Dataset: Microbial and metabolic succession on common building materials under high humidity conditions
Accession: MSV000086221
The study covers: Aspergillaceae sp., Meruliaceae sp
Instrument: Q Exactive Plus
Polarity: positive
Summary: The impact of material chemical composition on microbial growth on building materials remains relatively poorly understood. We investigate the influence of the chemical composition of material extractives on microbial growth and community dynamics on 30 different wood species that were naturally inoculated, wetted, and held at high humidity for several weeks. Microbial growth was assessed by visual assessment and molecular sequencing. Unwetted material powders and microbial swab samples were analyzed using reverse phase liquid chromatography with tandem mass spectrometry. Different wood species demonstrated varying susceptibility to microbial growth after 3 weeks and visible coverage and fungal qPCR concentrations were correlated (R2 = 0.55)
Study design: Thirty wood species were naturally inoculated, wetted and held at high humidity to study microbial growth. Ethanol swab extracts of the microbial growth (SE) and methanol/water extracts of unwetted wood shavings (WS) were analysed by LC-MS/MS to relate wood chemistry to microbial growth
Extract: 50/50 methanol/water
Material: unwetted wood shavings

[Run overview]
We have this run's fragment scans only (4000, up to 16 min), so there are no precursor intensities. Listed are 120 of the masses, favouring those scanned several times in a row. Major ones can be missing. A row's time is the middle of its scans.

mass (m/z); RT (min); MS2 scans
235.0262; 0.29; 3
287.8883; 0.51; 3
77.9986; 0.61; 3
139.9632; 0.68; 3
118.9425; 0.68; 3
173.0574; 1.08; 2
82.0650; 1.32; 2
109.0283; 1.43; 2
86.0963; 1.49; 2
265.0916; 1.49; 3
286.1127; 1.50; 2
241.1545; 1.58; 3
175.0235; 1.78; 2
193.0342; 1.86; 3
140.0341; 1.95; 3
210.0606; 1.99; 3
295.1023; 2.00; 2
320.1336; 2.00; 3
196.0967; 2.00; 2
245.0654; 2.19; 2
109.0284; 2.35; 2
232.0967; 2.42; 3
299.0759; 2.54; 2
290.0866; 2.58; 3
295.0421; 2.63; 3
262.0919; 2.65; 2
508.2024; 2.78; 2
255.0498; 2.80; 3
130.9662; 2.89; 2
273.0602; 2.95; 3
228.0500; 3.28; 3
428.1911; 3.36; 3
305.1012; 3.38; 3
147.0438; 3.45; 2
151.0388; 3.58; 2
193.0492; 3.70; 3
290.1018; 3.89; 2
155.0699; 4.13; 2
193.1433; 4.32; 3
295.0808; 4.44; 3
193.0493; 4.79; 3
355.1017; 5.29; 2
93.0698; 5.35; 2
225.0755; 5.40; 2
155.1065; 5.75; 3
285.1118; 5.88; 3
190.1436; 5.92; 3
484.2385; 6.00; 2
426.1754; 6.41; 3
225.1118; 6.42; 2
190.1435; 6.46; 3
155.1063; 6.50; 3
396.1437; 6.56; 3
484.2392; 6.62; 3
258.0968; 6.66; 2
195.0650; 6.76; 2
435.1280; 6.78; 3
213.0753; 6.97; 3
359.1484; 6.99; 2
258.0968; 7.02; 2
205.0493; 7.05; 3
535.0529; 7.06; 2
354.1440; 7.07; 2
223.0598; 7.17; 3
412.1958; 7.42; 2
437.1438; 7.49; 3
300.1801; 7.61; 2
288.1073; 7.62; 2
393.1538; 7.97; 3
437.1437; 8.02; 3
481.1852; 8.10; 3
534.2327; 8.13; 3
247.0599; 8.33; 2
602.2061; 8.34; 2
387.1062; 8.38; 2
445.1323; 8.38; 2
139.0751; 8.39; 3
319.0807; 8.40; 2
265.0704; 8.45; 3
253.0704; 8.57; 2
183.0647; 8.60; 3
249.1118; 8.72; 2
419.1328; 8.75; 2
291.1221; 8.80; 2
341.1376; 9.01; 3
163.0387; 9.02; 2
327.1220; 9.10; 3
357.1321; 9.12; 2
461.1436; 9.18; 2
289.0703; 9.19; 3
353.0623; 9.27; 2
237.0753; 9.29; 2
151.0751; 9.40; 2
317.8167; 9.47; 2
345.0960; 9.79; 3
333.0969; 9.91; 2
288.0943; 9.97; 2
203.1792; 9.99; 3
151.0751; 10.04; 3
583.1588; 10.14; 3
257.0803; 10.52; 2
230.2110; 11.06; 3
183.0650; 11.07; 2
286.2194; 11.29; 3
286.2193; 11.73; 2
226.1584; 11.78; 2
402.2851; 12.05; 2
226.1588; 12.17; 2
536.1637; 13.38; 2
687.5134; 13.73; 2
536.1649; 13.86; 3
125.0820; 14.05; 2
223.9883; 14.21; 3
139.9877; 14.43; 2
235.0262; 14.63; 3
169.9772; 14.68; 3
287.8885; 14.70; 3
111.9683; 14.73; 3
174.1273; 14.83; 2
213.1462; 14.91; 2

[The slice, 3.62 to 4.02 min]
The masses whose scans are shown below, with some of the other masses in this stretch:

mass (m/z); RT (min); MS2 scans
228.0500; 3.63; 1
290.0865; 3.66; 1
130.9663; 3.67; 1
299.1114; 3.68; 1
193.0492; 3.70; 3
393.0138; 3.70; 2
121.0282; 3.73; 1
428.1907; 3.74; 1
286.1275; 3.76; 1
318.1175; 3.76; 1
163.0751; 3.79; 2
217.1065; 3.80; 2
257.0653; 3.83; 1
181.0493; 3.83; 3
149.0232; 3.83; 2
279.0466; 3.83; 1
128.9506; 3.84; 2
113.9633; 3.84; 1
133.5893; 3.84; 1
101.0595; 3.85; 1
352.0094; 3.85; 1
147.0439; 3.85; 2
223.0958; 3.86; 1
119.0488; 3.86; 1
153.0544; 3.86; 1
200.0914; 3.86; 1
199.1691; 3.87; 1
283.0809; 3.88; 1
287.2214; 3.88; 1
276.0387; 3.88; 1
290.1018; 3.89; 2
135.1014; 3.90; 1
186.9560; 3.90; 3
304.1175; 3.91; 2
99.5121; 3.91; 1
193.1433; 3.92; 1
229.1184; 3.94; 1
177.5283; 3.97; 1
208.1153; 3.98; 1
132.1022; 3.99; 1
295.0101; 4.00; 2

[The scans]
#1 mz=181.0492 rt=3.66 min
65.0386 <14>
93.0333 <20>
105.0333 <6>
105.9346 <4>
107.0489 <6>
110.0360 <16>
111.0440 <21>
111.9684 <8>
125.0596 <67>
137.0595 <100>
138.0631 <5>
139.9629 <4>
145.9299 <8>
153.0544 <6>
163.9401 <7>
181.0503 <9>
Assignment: Composition C9H9O4+; not identified further. Estimated probability 0.99.
Fragment ions: 181.0503 C9H9O4+ (precursor); 153.0544 C8H9O3+ (loss of CO); 137.0595 C8H9O2+ (loss of CO2); 125.0596 C7H9O2+ (loss of C2O2); 111.0440 C6H7O2+ (loss of C3H2O2); 110.0360 C6H6O2+•; 107.0489 C7H7O+ (loss of C2H2O3); 105.0333 C7H5O+ (loss of C2H4O3); 93.0333 C6H5O+ (loss of C3H4O3); 65.0386 C5H5+

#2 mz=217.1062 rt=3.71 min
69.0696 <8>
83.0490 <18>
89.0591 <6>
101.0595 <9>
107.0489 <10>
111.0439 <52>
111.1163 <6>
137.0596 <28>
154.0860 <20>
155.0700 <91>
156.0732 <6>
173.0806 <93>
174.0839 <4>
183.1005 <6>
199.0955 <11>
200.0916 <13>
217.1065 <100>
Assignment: [M+H]+ of C10H16O5; best candidate, uncertain: Lactone G (AA-DEG), O=C1CCCCC(=O)OCCOCCO1. Estimated probability 0.60.
Fragment ions: 217.1065 C10H17O5+ (precursor); 199.0955 C10H15O4+ (loss of H2O); 173.0806 C8H13O4+ (loss of C2H4O); 155.0700 C8H11O3+ (loss of C2H6O2); 137.0596 C8H9O2+; 111.1163 C8H15+; 111.0439 C6H7O2+; 107.0489 C7H7O+; 101.0595 C5H9O2+; 89.0591 C4H9O2+; 83.0490 C5H7O+; 69.0696 C5H9+
Structure candidates for C10H16O5 [M+H]+, most likely first: Lactone G (AA-DEG), O=C1CCCCC(=O)OCCOCCO1 60%; not listed 40%

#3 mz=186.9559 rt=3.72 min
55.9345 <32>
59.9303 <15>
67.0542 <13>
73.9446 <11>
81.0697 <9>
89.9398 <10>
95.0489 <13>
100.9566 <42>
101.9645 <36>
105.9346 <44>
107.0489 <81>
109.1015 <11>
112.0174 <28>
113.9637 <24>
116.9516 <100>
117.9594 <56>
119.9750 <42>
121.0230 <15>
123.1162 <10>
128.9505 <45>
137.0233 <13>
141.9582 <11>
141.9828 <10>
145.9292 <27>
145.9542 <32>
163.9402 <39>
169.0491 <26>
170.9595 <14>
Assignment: Reads as inorganic or metal-containing ion. Estimated probability 0.80.

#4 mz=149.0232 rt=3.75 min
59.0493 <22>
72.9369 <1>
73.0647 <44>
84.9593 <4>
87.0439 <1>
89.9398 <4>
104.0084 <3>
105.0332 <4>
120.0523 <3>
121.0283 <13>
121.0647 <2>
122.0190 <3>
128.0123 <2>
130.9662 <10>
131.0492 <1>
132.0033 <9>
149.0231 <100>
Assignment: Tentative composition C8H5O3+. May be an in-source fragment.

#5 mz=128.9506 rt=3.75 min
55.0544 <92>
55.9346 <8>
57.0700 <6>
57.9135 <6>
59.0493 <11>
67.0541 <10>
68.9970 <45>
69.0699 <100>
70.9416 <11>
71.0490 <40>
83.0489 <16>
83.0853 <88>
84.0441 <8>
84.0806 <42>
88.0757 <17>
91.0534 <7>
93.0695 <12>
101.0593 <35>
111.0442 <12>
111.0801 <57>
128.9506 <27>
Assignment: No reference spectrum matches. Formula: undetermined.

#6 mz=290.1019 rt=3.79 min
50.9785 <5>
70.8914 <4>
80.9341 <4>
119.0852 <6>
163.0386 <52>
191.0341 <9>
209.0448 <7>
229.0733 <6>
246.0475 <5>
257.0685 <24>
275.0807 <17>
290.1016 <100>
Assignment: Ion C15H16NO5+, likely [M+H]+ of C15H15NO5; structure open. Estimated probability 0.83.
Fragment ions: 290.1016 C15H16NO5+ (precursor); 257.0685 C14H11NO4+•; 229.0733 C13H11NO3+•; 209.0448 C10H9O5+ (loss of C5H7N); 191.0341 C10H7O4+ (loss of C5H9NO); 163.0386 C9H7O3+; 119.0852 C9H11+
Structure candidates for C15H15NO5 [M+H]+, most likely first: Acronycidine, COc1cc(OC)c2c(OC)c3ccoc3nc2c1OC 13%; 4,6,7,8-tetramethoxyfuro[2,3-b]quinoline, COc1cc2c(OC)c3ccoc3nc2c(OC)c1OC 3%; not listed 84%

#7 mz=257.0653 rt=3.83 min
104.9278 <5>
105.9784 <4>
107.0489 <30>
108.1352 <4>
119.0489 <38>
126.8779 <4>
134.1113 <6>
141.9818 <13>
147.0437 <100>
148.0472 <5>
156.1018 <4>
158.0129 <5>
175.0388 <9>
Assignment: Composition C11H13O7+; not identified further. Another ion of the same compound would help confirm this. Estimated probability 0.96.
Fragment ions: 175.0388 C10H7O3+; 147.0437 C9H7O2+; 119.0489 C8H7O+; 107.0489 C7H7O+

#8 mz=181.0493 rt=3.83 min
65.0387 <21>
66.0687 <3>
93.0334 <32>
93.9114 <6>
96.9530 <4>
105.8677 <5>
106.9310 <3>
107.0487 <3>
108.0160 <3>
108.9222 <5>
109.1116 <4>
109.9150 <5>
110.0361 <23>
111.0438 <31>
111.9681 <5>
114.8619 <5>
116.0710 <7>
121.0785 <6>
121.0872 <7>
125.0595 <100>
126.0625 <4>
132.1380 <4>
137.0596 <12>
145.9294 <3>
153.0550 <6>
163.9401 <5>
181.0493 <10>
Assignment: Ion C9H9O4+, likely [M+H]+ of C9H8O4; structure open. Estimated probability 0.84.
Fragment ions: 181.0493 C9H9O4+ (precursor); 153.0550 C8H9O3+ (loss of CO); 137.0596 C8H9O2+ (loss of CO2); 125.0595 C7H9O2+ (loss of C2O2); 111.0438 C6H7O2+ (loss of C3H2O2); 110.0361 C6H6O2+•; 93.0334 C6H5O+ (loss of C3H4O3); 65.0387 C5H5+
Structure candidates for C9H8O4 [M+H]+, most likely first: (4-formyl-2-methoxyphenyl) formate, COc1cc(C=O)ccc1OC=O 7%; Tolypocladone B, COc1cc(C=CC=O)oc(=O)c1 5%; Penicillilactone A, COC1=Cc2cocc2COC1=O 4%; not listed 84%

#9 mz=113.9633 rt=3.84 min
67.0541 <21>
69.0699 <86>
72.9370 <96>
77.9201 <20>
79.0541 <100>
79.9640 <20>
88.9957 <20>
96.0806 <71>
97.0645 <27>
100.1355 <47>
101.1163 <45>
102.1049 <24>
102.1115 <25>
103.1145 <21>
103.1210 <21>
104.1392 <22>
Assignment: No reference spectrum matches. Formula: undetermined.

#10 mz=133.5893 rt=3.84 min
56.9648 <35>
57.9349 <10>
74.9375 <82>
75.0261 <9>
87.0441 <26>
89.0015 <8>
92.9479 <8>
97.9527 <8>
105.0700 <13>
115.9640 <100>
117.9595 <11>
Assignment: Reads as inorganic or metal-containing ion. Estimated probability 0.80.

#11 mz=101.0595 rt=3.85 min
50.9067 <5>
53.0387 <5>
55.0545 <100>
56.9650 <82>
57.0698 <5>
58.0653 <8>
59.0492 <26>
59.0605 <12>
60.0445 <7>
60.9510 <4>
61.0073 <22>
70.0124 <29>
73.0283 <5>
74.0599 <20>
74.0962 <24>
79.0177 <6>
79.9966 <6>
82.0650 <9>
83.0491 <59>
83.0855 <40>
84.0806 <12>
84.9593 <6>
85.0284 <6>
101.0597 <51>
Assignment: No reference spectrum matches. Formula: undetermined. Precursor loses H2O to 83.0491, C2H2O to 59.0492, CH2O2 to 55.0545. Fragments with one fitting formula: 85.0284 C4H5O2+, 83.0491 C5H7O+, 60.0445 C2H6NO+, 59.0605 C2H7N2+, 59.0492 C3H7O+, 55.0545 C4H7+.

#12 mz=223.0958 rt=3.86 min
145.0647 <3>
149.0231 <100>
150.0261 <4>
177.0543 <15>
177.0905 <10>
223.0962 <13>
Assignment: Likely Diethyl phthalate, CCOC(=O)c1ccccc1C(=O)OCC or a close isomer (C12H14O4, [M+H]+). Estimated probability 0.79. Likely class: Benzene and substituted derivatives.
Fragment ions: 223.0962 C12H15O4+ (precursor); 177.0905 C11H13O2+ (loss of CH2O2); 177.0543 C10H9O3+ (loss of C2H6O); 149.0231 C8H5O3+ (loss of C4H10O)
Structure candidates for C12H14O4 [M+H]+, most likely first: Diethyl phthalate, CCOC(=O)c1ccccc1C(=O)OCC 46%; not listed 54%

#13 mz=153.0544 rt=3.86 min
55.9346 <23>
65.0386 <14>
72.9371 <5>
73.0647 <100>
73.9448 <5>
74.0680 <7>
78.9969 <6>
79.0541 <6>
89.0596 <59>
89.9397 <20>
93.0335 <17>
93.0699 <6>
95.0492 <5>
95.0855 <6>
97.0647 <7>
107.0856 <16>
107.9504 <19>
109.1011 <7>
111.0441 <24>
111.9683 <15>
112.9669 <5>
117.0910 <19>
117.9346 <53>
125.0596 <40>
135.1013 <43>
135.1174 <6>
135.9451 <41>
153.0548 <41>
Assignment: Composition C8H9O3+; not identified further.

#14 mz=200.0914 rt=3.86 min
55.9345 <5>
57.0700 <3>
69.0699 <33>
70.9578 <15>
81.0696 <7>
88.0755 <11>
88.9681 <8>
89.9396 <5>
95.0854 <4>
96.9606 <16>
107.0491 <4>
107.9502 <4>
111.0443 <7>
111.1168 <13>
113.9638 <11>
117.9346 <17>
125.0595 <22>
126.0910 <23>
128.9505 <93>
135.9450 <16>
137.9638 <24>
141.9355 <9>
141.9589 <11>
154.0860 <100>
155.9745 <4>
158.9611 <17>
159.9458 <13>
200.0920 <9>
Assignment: Tentative composition C9H14NO4+.

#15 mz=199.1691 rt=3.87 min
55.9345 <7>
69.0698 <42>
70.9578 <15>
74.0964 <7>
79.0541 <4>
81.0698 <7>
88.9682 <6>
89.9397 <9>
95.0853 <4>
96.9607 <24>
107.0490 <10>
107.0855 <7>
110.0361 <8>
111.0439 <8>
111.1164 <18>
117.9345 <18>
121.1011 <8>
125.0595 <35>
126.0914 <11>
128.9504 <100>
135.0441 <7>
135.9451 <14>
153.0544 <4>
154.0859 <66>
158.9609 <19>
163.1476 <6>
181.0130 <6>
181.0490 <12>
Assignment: Ion C12H23O2+, likely [M+H]+ of C12H22O2; structure open. Some main peaks are unassigned, so the spectrum may be mixed.

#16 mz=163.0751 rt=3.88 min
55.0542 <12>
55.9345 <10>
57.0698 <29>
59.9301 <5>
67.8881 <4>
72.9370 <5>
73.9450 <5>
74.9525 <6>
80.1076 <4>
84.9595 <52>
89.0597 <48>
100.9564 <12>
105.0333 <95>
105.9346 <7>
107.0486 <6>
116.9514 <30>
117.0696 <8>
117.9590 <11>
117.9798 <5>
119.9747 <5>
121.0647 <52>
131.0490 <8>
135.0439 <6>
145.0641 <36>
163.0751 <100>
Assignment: Composition C10H11O2+; not identified further. May be an in-source fragment. Estimated probability 1.00.
Fragment ions: 163.0751 C10H11O2+ (precursor); 145.0641 C10H9O+ (loss of H2O); 135.0439 C8H7O2+ (loss of C2H4); 131.0490 C9H7O+ (loss of CH4O); 121.0647 C8H9O+ (loss of C2H2O); 117.0696 C9H9+ (loss of CH2O2); 107.0486 C7H7O+ (loss of C3H4O); 105.0333 C7H5O+ (loss of C3H6O); 55.0542 C4H7+

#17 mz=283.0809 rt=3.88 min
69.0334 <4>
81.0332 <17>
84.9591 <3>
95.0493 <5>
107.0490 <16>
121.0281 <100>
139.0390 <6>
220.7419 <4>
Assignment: Composition C13H15O7+; not identified further. Estimated probability 1.00.
Fragment ions: 139.0390 C7H7O3+; 121.0281 C7H5O2+; 107.0490 C7H7O+; 95.0493 C6H7O+; 81.0332 C5H5O+

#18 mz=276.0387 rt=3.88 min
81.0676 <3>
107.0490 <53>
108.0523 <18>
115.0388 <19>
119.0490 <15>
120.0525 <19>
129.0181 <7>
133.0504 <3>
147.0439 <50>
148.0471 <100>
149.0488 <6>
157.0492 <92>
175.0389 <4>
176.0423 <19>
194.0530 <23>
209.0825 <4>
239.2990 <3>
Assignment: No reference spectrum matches. Formula: undetermined. Fragments with one fitting formula: 115.0388 C5H7O3+.

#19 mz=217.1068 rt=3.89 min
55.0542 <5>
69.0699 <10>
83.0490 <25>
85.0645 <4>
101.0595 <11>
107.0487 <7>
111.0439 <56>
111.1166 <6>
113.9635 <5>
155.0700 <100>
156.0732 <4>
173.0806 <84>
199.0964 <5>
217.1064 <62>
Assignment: Composition C10H17O5+; not identified further. Estimated probability 0.99.
Fragment ions: 217.1064 C10H17O5+ (precursor); 199.0964 C10H15O4+ (loss of H2O); 173.0806 C8H13O4+ (loss of C2H4O); 155.0700 C8H11O3+ (loss of C2H6O2); 111.1166 C8H15+; 111.0439 C6H7O2+; 107.0487 C7H7O+; 101.0595 C5H9O2+; 85.0645 C5H9O+; 83.0490 C5H7O+; 69.0699 C5H9+; 55.0542 C4H7+

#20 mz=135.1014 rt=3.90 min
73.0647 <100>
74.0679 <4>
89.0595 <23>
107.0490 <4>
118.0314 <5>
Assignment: Likely 2-(2-Ethoxyethoxy)ethanol, CCOCCOCCO (C6H14O3, [M+H]+). Estimated probability 0.80. Likely class: Organooxygen compounds.
Fragment ions: 89.0595 C4H9O2+ (loss of C2H6O); 73.0647 C4H9O+ (*CCOCC)
Structure candidates for C6H14O3 [M+H]+, most likely first: 2-(2-Ethoxyethoxy)ethanol, CCOCCOCCO 80%; not listed 20%

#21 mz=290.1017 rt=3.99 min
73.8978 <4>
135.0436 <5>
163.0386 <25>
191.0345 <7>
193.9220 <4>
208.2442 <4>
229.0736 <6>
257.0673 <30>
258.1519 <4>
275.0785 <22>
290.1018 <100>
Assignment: Ion C15H16NO5+, likely [M+H]+ of C15H15NO5; structure open. Estimated probability 0.83.
Fragment ions: 290.1018 C15H16NO5+ (precursor); 275.0785 C14H13NO5+•; 257.0673 C14H11NO4+•; 229.0736 C13H11NO3+•; 191.0345 C10H7O4+ (loss of C5H9NO); 163.0386 C9H7O3+; 135.0436 C8H7O2+
Structure candidates for C15H15NO5 [M+H]+, most likely first: Acronycidine, COc1cc(OC)c2c(OC)c3ccoc3nc2c1OC 13%; 4,6,7,8-tetramethoxyfuro[2,3-b]quinoline, COc1cc2c(OC)c3ccoc3nc2c(OC)c1OC 3%; not listed 84%

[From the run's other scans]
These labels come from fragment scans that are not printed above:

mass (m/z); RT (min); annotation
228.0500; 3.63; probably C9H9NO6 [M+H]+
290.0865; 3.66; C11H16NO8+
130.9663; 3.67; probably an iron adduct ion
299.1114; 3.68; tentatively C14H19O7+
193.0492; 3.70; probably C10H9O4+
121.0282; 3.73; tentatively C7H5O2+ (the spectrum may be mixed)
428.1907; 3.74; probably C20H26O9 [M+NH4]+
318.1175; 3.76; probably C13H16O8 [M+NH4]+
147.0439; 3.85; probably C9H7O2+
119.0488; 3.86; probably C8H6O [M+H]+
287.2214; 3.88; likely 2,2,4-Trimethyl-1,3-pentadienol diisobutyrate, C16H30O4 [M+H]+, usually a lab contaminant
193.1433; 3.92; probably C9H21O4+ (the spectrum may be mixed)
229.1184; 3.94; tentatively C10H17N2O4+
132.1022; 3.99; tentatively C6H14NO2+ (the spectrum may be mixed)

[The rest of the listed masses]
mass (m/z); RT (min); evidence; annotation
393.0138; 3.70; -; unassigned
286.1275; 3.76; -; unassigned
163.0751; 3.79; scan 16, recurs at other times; C10H11O2+ (perhaps background, or a peak's tail)
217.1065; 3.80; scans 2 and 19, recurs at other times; tentatively Lactone G (AA-DEG), C10H16O5 [M+H]+, usually a lab contaminant (perhaps background, or a peak's tail)
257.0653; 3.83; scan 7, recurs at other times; probably C11H13O7+ (perhaps background, or a peak's tail)
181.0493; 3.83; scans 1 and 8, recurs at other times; probably C9H8O4 [M+H]+ (perhaps background, or a peak's tail)
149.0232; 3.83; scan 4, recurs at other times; tentatively C8H5O3+ (perhaps background, or a peak's tail)
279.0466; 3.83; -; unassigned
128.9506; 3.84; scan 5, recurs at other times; unassigned (perhaps background, or a peak's tail)
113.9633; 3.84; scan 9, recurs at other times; unassigned (perhaps background, or a peak's tail)
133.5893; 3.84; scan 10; probably an inorganic or metal-containing ion
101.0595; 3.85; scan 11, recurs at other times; unassigned (perhaps background, or a peak's tail)
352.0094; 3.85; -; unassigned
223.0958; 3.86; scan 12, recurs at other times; likely Diethyl phthalate or an isomer, C12H14O4 [M+H]+, usually a lab contaminant (perhaps background, or a peak's tail)
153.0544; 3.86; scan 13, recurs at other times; probably C8H9O3+ (perhaps background, or a peak's tail)
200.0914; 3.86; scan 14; tentatively C9H14NO4+
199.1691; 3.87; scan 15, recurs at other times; probably C12H22O2 [M+H]+ (the spectrum may be mixed) (perhaps background, or a peak's tail)
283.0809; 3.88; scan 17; C13H15O7+
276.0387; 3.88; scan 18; unassigned
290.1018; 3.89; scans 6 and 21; probably C15H15NO5 [M+H]+
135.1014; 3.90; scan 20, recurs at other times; likely 2-(2-Ethoxyethoxy)ethanol, C6H14O3 [M+H]+, usually a lab contaminant (perhaps background, or a peak's tail)
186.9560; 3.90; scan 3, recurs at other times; probably an inorganic or metal-containing ion (perhaps background, or a peak's tail)
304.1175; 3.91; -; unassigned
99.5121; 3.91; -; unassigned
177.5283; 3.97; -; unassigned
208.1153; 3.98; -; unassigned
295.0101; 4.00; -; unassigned